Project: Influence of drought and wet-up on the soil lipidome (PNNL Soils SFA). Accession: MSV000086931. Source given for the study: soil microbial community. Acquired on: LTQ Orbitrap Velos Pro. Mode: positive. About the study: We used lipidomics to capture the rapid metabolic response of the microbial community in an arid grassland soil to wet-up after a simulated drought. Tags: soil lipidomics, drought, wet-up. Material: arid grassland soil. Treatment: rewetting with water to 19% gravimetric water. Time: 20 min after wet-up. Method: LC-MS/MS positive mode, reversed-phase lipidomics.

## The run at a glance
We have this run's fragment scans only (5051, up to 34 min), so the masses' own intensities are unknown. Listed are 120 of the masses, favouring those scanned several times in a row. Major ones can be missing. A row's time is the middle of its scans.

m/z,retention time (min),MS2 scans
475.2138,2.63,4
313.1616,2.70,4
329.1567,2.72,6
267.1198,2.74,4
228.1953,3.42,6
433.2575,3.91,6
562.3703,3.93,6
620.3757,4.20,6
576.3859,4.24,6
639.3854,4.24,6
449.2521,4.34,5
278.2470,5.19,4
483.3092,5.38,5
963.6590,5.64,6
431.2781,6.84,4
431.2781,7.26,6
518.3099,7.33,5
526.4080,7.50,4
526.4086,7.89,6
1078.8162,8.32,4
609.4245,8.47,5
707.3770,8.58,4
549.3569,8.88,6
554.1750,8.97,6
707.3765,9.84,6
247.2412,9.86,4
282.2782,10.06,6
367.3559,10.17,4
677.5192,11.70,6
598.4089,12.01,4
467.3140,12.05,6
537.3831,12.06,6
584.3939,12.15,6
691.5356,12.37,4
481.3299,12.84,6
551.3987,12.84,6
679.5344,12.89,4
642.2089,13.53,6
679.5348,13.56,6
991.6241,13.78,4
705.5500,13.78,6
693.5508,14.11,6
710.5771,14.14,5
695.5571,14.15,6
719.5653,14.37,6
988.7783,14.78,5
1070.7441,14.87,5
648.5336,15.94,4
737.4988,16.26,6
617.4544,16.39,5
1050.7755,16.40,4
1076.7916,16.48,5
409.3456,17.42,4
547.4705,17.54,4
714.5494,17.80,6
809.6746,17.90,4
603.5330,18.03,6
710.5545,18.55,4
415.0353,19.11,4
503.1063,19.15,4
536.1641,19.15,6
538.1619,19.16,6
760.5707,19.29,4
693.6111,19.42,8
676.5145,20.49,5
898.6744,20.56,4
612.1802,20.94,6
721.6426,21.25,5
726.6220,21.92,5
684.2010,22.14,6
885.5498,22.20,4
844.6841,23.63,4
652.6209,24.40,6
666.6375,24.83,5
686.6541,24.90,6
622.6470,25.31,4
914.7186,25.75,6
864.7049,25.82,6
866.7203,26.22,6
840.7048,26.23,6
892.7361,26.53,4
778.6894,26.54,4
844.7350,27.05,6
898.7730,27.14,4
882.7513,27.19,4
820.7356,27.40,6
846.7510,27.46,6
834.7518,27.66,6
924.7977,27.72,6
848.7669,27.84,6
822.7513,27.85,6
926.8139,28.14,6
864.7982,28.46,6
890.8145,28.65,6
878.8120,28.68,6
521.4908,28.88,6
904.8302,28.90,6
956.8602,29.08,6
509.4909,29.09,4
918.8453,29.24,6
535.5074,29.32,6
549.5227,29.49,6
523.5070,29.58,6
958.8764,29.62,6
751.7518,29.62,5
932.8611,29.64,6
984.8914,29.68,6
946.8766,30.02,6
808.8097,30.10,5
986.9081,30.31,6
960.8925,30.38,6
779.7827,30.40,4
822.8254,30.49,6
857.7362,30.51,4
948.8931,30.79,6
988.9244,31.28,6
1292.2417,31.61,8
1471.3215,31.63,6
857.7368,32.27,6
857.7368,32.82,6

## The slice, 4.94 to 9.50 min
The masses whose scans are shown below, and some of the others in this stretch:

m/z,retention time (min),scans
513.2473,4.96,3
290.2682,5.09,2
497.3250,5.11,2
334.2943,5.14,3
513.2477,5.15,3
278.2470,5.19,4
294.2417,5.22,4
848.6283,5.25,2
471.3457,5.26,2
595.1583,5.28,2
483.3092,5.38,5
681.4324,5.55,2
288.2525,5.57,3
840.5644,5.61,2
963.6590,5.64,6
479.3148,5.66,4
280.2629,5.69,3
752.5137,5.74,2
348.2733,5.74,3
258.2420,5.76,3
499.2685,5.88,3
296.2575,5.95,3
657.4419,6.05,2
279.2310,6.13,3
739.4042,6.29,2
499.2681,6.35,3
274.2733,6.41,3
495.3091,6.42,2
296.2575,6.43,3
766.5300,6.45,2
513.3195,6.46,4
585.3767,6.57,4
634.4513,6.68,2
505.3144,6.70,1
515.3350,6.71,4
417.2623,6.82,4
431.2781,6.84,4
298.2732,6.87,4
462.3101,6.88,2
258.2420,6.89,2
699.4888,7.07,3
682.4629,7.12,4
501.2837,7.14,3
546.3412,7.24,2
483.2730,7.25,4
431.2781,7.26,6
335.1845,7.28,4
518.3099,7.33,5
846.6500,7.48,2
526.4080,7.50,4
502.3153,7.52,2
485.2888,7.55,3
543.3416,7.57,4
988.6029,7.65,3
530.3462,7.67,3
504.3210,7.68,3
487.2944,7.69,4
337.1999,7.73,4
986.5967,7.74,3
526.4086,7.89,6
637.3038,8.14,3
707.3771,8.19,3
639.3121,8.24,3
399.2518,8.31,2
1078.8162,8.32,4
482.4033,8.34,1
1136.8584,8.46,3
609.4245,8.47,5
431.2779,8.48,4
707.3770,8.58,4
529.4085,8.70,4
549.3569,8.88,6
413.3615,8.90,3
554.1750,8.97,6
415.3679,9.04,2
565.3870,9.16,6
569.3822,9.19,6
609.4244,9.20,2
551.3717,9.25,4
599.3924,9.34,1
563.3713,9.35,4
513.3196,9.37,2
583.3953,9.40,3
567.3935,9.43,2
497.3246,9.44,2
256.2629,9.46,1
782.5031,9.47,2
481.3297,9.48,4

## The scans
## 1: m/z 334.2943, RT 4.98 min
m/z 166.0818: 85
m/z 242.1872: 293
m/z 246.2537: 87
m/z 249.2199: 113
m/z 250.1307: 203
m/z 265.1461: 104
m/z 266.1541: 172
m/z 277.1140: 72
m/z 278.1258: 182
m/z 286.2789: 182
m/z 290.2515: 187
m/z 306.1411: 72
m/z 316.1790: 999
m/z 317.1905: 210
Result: Tentative composition C18H40NO4+. This scan alone may not settle the call. Some main peaks are unassigned, so the spectrum may be mixed.

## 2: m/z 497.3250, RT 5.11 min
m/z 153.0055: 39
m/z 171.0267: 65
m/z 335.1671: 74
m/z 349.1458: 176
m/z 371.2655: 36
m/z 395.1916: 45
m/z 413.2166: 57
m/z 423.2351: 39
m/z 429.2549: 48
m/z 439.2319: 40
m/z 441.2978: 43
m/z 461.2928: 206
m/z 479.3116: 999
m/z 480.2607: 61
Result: Composition C31H45O5+; not identified further. This scan alone may not settle the call.

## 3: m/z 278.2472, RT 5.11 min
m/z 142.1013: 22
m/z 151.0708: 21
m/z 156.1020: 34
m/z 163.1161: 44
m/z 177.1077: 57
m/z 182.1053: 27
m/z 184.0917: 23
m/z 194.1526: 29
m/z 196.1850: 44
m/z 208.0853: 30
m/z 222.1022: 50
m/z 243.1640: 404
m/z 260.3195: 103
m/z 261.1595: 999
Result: Composition C18H32NO+; not identified further. This scan alone may not settle the call. Some main peaks are unassigned, so the spectrum may be mixed.

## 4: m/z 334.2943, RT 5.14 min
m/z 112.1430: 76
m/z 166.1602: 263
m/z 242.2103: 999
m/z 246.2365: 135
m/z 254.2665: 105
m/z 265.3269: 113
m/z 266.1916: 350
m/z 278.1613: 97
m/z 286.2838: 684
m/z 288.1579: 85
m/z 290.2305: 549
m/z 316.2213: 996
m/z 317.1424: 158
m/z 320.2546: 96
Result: Tentative composition C18H40NO4+. This scan alone may not settle the call.

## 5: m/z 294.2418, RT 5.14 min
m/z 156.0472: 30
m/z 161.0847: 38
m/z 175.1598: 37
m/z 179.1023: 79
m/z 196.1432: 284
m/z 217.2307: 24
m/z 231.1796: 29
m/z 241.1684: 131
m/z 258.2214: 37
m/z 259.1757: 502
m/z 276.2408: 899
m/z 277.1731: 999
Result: Composition C18H32NO2+; not identified further. This scan alone may not settle the call. Some main peaks are unassigned, so the spectrum may be mixed.

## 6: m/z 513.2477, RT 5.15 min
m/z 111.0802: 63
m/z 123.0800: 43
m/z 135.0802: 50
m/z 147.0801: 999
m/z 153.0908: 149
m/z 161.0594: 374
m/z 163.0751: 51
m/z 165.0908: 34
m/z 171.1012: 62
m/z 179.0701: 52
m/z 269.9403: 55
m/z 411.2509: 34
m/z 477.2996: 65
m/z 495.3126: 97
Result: Low-mass fragments fit 171.1012 C9H15O3+, 153.0908 C9H13O2+, 135.0802 C9H11O+, 111.0802 C7H11O+. Tentative formulas, best first: C29H37O8+, score 0.27. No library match.

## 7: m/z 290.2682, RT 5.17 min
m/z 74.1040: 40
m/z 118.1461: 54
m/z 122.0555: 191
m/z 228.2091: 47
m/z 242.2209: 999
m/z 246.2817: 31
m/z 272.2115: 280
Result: Composition C16H36NO3+; not identified further. This scan alone may not settle the call. Some main peaks are unassigned, so the spectrum may be mixed.

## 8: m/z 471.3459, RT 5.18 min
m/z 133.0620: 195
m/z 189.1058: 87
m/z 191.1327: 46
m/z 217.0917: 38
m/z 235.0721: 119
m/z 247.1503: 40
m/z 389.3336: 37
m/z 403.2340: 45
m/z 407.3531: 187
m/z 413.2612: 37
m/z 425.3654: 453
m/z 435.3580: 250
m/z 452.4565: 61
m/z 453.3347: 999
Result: Tentative composition C30H47O4+.

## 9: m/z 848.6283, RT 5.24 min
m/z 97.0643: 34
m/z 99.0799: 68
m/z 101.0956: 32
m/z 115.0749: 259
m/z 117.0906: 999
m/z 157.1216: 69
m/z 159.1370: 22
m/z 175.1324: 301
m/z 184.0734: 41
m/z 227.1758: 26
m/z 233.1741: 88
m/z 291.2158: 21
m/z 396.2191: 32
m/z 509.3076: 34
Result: [M+NH4]+ of C42H86O15, probably CC(O)COC(C)COC(C)COC(C)COC(C)COC(C)COC(C)COC(C)COC(C)COC(C)COC(C)COC(C)COC(C)COC(C)CO. Estimated probability 0.77. Class: Organooxygen compounds.
Chance of each structure for C42H86O15 [M+NH4]+: CC(O)COC(C)COC(C)COC(C)COC(C)COC(C)COC(C)COC(C)COC(C)COC(C)COC(C)COC(C)COC(C)COC(C)CO 77% | other 23%
Fragment ions: 99.0799: C6H11O+ | 115.0749: C6H11O2+ | 117.0906: C6H13O2+ | 157.1216: C9H17O2+ | 175.1324: C9H19O3+ | 233.1741: C12H25O4+

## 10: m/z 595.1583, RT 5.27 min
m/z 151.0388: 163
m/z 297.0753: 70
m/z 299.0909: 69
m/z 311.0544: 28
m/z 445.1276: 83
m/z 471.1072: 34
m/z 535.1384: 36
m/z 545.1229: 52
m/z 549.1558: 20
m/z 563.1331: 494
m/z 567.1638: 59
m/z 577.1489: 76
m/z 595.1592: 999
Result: Tentative composition C34H27O10+. Estimated probability 0.76.
Fragment ions: 151.0388: C8H7O3+ | 297.0753: C17H13O5+ | 299.0909: C17H15O5+ | 311.0544: C17H11O6+ | 445.1276: C26H21O7+ | 471.1072: C27H19O8+ | 535.1384: C32H23O8+ loss of C2H4O2 | 545.1229: C33H21O8+ | 563.1331: C33H23O9+ loss of CH4O | 567.1638: C33H27O9+ loss of CO | 577.1489: C34H25O9+ loss of H2O | 595.1592: C34H27O10+ precursor

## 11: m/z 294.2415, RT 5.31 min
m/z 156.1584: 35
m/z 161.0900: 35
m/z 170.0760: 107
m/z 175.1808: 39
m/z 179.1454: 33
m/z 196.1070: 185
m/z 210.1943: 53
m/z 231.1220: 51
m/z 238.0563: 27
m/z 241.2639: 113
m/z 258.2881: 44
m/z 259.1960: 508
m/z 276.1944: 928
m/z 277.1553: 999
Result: Composition C18H32NO2+; not identified further. This scan alone may not settle the call. Some main peaks are unassigned, so the spectrum may be mixed.

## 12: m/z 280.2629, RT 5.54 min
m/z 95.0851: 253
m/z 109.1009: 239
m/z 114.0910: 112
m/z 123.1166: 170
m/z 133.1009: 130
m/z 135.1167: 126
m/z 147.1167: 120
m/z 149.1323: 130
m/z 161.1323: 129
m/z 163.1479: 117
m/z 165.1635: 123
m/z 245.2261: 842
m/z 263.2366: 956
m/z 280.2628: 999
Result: A weak lead: FA 18:2 amide, C18H33NO, [M+H]+. Estimated probability 0.66.
Fragment ions: 95.0851: C7H11+ | 109.1009: C8H13+ | 114.0910: C6H12NO+ | 123.1166: C9H15+ | 133.1009: C10H13+ | 135.1167: C10H15+ | 147.1167: C11H15+ | 149.1323: C11H17+ | 163.1479: C12H19+ | 165.1635: C12H21+ | 245.2261: C18H29+ loss of H2O + NH3 | 263.2366: C18H31O+ loss of NH3 | 280.2628: C18H34NO+ precursor

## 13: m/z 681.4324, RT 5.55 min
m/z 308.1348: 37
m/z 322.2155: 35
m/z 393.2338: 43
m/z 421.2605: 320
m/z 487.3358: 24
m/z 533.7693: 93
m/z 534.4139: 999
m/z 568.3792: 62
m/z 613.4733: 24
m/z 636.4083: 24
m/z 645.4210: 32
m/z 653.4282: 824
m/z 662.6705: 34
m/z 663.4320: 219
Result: Tentative formulas, best first: C31H68N2NaO8P2+, score 0.37; C33H65N2O10S+, score 0.08. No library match.

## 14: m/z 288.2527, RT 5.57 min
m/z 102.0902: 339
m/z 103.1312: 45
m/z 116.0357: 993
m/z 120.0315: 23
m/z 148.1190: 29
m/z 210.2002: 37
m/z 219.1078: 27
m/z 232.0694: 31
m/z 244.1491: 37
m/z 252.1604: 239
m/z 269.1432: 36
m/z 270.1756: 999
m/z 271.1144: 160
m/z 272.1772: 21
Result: Tentative composition C16H34NO3+. Some main peaks are unassigned, so the spectrum may be mixed.

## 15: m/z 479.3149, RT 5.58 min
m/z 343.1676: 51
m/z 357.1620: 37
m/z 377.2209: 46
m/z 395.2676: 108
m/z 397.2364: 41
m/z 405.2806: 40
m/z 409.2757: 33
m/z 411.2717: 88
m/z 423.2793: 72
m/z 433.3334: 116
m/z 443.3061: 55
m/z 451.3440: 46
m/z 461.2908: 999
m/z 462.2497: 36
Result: Tentative composition C31H43O4+. This ion alone may not settle the call. Some main peaks are unassigned, so the spectrum may be mixed.

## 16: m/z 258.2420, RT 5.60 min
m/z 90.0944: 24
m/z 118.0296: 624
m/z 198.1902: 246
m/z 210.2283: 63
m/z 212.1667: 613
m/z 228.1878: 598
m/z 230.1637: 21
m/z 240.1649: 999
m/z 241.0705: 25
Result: Tentative composition C15H32NO2+. Some main peaks are unassigned, so the spectrum may be mixed.

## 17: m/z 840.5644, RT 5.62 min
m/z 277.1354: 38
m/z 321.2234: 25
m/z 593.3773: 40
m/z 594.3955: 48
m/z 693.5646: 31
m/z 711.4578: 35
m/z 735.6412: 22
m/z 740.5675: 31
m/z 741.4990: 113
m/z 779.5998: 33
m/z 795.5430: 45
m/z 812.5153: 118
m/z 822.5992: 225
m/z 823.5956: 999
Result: Tentative composition C42H82NO15+. This scan alone may not settle the call. Some main peaks are unassigned, so the spectrum may be mixed.

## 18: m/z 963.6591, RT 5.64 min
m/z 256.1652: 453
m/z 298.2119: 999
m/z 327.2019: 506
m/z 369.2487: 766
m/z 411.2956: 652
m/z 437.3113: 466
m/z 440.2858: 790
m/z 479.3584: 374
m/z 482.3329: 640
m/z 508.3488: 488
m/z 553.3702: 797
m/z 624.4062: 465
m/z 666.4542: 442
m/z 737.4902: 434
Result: C48H87N10O10+; most likely C24H43N5O5 as [2M+H]+. No structure assigned. Estimated probability 0.81. Class: Carboxylic acids and derivatives. This ion alone may not settle the call.
Fragment ions: 256.1652: C12H22N3O3+ | 298.2119: C15H28N3O3+

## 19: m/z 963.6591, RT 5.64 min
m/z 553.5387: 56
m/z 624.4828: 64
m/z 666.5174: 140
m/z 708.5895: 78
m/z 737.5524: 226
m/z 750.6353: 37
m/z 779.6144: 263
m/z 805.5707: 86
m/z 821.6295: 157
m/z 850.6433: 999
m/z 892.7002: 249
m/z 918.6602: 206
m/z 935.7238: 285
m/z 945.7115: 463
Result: C48H87N10O10+; most likely C24H43N5O5 as [2M+H]+. No structure assigned. This ion alone may not settle the call. Estimated probability 0.78.
Fragment ions: 850.6433: C44H84N9O7+ | 918.6602: C47H86N10O8+•

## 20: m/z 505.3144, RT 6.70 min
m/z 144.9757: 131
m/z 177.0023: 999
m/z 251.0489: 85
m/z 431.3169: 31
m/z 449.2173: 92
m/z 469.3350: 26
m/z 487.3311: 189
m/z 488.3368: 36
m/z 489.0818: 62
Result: Tentative formulas, best first: C29H45O7+, score 0.45. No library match.

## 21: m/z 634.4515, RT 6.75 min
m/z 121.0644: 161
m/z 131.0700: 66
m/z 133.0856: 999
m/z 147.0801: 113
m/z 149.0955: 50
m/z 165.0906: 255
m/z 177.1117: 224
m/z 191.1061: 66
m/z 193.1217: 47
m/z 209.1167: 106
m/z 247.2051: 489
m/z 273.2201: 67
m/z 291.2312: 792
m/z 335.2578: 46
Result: Tentatively Nonoxynol-9, CCCCCCCCCc1ccc(OCCOCCOCCOCCOCCOCCOCCOCCOCCO)cc1 (C33H60O10, [M+NH4]+). Estimated probability 0.52. Class: Phenol ethers.
Chance of each structure for C33H60O10 [M+NH4]+: Nonoxynol-9, CCCCCCCCCc1ccc(OCCOCCOCCOCCOCCOCCOCCOCCOCCO)cc1 52% | CCC(C)CCC(CC)c1ccc(OCCOCCOCCOCCOCCOCCOCCOCCOCCO)cc1 7% | CCC(C)CC(C)(CC)c1ccc(OCCOCCOCCOCCOCCOCCOCCOCCOCCO)cc1 6% | CCCCCCC(C)(C)c1ccc(OCCOCCOCCOCCOCCOCCOCCOCCOCCO)cc1 5% | other 30%
Fragment ions: 121.0644: C8H9O+ | 131.0700: C6H11O3+ | 133.0856: C6H13O3+ | 147.0801: C10H11O+ | 149.0955: C10H13O+ | 165.0906: C10H13O2+ | 177.1117: C8H17O4+ | 191.1061: C12H15O2+ | 193.1217: C12H17O2+ | 209.1167: C12H17O3+ | 247.2051: C17H27O+ | 273.2201: C19H29O+ | 291.2312: C19H31O2+ | 335.2578: C21H35O3+

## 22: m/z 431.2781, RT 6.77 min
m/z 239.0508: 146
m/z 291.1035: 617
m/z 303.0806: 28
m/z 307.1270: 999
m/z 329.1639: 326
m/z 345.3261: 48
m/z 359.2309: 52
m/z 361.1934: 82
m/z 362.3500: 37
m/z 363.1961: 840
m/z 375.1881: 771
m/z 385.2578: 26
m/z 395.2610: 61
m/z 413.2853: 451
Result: Composition C26H39O5+; not identified further. This scan alone may not settle the call. Some main peaks are unassigned, so the spectrum may be mixed.

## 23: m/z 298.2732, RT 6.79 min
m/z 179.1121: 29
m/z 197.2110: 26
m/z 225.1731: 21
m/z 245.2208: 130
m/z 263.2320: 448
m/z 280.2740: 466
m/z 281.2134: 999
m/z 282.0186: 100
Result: Composition C18H36NO2+; not identified further. This scan alone may not settle the call. Some main peaks are unassigned, so the spectrum may be mixed.

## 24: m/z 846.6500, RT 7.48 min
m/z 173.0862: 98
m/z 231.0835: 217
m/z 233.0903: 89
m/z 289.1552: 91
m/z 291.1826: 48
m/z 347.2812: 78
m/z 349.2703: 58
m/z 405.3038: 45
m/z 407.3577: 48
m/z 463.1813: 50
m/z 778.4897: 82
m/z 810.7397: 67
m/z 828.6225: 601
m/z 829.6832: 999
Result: Tentative composition C43H92NO14+. This scan alone may not settle the call. Some main peaks are unassigned, so the spectrum may be mixed.

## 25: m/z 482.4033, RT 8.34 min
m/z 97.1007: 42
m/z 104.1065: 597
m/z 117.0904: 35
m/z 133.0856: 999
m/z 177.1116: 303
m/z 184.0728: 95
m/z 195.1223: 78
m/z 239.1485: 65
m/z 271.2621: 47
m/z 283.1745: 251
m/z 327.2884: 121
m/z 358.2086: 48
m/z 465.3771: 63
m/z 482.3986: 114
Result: Composition C25H56NO7+; not identified further. This scan alone may not settle the call. Estimated probability 0.91.
Fragment ions: 97.1007: C7H13+ | 195.1223: C8H19O5+ | 239.1485: C10H23O6+ | 283.1745: C12H27O7+ | 465.3771: C25H53O7+ loss of NH3 | 482.3986: C25H56NO7+ precursor

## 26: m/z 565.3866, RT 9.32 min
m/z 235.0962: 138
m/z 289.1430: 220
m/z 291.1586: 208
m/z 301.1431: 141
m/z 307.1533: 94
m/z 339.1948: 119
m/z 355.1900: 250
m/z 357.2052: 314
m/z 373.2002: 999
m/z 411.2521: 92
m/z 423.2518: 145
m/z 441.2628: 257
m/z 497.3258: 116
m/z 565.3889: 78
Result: Tentative composition C36H53O5+. Estimated probability 0.88. Class: Prenol lipids.
Fragment ions: 235.0962: C13H15O4+ | 289.1430: C17H21O4+ | 291.1586: C17H23O4+ | 301.1431: C18H21O4+ | 307.1533: C17H23O5+ | 339.1948: C22H27O3+ | 355.1900: C22H27O4+ | 357.2052: C22H29O4+ | 373.2002: C22H29O5+ | 411.2521: C26H35O4+ | 423.2518: C27H35O4+ | 441.2628: C27H37O5+ | 497.3258: C31H45O5+ loss of C5H8 | 565.3889: C36H53O5+ precursor

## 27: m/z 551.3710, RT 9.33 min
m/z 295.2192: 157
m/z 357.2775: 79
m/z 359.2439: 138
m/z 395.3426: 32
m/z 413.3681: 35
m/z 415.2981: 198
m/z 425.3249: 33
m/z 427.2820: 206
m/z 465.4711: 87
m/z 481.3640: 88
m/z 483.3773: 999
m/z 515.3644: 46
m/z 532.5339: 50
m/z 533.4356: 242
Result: Tentative composition C35H51O5+. This scan alone may not settle the call. Some main peaks are unassigned, so the spectrum may be mixed.

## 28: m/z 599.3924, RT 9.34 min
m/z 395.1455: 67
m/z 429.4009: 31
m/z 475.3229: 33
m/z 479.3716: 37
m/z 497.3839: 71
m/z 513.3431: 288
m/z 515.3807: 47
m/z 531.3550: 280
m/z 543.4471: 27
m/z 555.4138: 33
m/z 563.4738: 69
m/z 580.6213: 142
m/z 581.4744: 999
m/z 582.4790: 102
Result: Tentative composition C36H55O7+. This scan alone may not settle the call. Some main peaks are unassigned, so the spectrum may be mixed.

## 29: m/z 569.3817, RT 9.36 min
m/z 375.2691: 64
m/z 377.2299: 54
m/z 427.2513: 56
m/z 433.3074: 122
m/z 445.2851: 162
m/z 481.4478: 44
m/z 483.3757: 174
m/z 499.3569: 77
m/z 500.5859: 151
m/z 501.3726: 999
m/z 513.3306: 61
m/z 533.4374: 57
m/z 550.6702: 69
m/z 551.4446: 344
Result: Composition C35H53O6+; not identified further. This scan alone may not settle the call.

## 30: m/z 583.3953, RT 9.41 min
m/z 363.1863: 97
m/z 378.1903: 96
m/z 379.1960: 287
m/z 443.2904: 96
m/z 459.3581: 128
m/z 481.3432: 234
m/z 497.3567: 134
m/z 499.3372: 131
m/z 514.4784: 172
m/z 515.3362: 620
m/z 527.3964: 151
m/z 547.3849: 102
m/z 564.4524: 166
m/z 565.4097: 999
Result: Tentative composition C36H55O6+. This scan alone may not settle the call. Some main peaks are unassigned, so the spectrum may be mixed.

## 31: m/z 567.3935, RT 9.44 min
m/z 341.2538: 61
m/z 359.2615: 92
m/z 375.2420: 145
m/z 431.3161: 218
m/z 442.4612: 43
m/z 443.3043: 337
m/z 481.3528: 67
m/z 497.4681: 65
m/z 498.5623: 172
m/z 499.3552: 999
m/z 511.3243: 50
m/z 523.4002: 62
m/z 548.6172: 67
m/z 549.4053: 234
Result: Tentative composition C36H53O5+. What was isolated is the M+2 isotope of that ion.

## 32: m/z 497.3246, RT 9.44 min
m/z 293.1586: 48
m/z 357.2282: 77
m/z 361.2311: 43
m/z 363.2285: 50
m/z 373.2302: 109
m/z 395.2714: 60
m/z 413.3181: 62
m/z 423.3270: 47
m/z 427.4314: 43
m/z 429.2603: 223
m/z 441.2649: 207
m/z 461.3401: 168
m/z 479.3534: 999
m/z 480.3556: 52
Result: Composition C31H45O5+; not identified further. This scan alone may not settle the call. Some main peaks are unassigned, so the spectrum may be mixed.

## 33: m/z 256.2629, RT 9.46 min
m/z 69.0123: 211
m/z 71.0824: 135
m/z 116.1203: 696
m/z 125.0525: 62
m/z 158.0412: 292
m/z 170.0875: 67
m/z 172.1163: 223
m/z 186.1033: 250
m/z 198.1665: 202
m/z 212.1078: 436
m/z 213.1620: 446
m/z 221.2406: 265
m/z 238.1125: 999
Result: Tentative composition C16H34NO+. This scan alone may not settle the call. Some main peaks are unassigned, so the spectrum may be mixed.

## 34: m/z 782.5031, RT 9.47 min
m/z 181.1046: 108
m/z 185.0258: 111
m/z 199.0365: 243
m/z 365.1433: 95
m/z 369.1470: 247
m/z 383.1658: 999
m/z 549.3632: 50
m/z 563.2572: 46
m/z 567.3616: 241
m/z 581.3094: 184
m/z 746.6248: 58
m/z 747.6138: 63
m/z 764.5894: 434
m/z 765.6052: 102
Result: Tentative composition C42H72NO12+. Estimated probability 0.55.
Fragment ions: 365.1433: C15H25O10+ | 369.1470: C25H21O3+ | 383.1658: C29H21N+• | 549.3632: C28H53O10+

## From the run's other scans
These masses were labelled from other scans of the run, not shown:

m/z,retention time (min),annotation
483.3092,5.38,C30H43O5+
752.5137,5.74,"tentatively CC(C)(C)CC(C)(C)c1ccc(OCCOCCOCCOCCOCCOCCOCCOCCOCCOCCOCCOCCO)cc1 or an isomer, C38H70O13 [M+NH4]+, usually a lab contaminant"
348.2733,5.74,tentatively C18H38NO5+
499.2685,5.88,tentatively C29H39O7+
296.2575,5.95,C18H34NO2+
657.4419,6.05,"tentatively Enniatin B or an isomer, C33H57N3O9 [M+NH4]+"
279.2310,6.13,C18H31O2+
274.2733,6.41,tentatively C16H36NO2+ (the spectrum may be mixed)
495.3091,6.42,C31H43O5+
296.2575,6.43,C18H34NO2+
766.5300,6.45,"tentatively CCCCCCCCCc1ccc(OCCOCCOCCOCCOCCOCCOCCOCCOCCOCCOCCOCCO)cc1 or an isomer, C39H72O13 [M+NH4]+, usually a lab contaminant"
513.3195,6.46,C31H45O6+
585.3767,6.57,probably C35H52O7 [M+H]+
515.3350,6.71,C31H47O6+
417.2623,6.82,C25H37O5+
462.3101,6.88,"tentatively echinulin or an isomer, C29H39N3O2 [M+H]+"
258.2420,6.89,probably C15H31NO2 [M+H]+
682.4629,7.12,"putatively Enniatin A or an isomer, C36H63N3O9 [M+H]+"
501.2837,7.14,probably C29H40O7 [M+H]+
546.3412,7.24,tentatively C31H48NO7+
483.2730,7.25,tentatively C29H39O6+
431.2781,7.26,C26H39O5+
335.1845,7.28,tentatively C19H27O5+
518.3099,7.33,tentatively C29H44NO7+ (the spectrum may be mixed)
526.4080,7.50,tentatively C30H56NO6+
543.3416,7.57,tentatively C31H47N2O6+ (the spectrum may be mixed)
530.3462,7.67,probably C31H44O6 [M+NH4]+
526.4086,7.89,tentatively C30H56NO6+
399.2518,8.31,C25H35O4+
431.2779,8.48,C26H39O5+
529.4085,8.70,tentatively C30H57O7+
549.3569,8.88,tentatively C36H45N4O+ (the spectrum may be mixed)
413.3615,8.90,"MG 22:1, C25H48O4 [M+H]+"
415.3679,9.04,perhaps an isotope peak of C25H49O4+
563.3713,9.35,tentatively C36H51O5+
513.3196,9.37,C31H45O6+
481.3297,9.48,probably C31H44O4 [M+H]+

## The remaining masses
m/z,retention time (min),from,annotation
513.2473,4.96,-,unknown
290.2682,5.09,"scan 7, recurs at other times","probably C16H36NO3+ (the spectrum may be mixed) (perhaps background, or a peak's tail)"
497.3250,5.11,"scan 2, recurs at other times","probably C31H45O5+ (perhaps background, or a peak's tail)"
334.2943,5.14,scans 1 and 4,tentatively C18H40NO4+ (the spectrum may be mixed)
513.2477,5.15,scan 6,unknown
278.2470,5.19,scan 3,probably C18H32NO+ (the spectrum may be mixed)
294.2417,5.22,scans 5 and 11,probably C18H32NO2+ (the spectrum may be mixed)
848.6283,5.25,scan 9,"likely CC(O)COC(C)COC(C)COC(C)COC(C)COC(C)COC(C)COC(C)COC(C)COC(C)COC(C)COC(C)COC(C)COC(C)CO, C42H86O15 [M+NH4]+, usually a lab contaminant"
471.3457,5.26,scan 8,tentatively C30H47O4+
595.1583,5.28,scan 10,tentatively C34H27O10+
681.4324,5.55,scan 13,unknown
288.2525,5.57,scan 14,tentatively C16H34NO3+ (the spectrum may be mixed)
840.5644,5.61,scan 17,tentatively C42H82NO15+ (the spectrum may be mixed)
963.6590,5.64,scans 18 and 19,probably C24H43N5O5 [2M+H]+
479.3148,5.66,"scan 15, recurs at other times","tentatively C31H43O4+ (the spectrum may be mixed) (perhaps background, or a peak's tail)"
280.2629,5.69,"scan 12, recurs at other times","tentatively FA 18:2 amide, C18H33NO [M+H]+ (perhaps background, or a peak's tail)"
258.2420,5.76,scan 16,tentatively C15H32NO2+ (the spectrum may be mixed)
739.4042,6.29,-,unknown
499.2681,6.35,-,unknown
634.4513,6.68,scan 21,"tentatively Nonoxynol-9, C33H60O10 [M+NH4]+, usually a lab contaminant"
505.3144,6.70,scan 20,unknown
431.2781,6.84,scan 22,probably C26H39O5+ (the spectrum may be mixed)
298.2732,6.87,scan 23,probably C18H36NO2+ (the spectrum may be mixed)
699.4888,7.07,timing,probably [M+NH4]+ of the molecule that gives 682.4629 (putatively Enniatin A or an isomer)
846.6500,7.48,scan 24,tentatively C43H92NO14+ (the spectrum may be mixed)
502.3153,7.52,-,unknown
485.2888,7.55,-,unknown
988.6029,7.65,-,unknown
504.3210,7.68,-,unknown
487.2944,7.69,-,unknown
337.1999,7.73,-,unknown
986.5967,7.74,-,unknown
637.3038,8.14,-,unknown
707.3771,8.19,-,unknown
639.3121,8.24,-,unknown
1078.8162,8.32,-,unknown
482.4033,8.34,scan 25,probably C25H56NO7+
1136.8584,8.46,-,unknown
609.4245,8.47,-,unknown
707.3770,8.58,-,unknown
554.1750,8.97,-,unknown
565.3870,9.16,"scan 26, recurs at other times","tentatively C36H53O5+ (perhaps background, or a peak's tail)"
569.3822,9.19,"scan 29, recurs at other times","probably C35H53O6+ (perhaps background, or a peak's tail)"
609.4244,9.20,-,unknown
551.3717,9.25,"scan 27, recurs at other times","tentatively C35H51O5+ (the spectrum may be mixed) (perhaps background, or a peak's tail)"
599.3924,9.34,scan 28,tentatively C36H55O7+ (the spectrum may be mixed)
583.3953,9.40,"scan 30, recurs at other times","tentatively C36H55O6+ (the spectrum may be mixed) (perhaps background, or a peak's tail)"
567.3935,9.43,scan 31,perhaps an isotope peak of C36H53O5+
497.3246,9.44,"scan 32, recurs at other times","probably C31H45O5+ (the spectrum may be mixed) (perhaps background, or a peak's tail)"
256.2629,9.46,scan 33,tentatively C16H34NO+ (the spectrum may be mixed)
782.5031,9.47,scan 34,tentatively C42H72NO12+

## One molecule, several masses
- At 7.12 min, 2 masses probably come from one molecule, putatively Enniatin A or an isomer (C36H63N3O9): 682.4629 [M+H]+ and 699.4888 [M+NH4]+.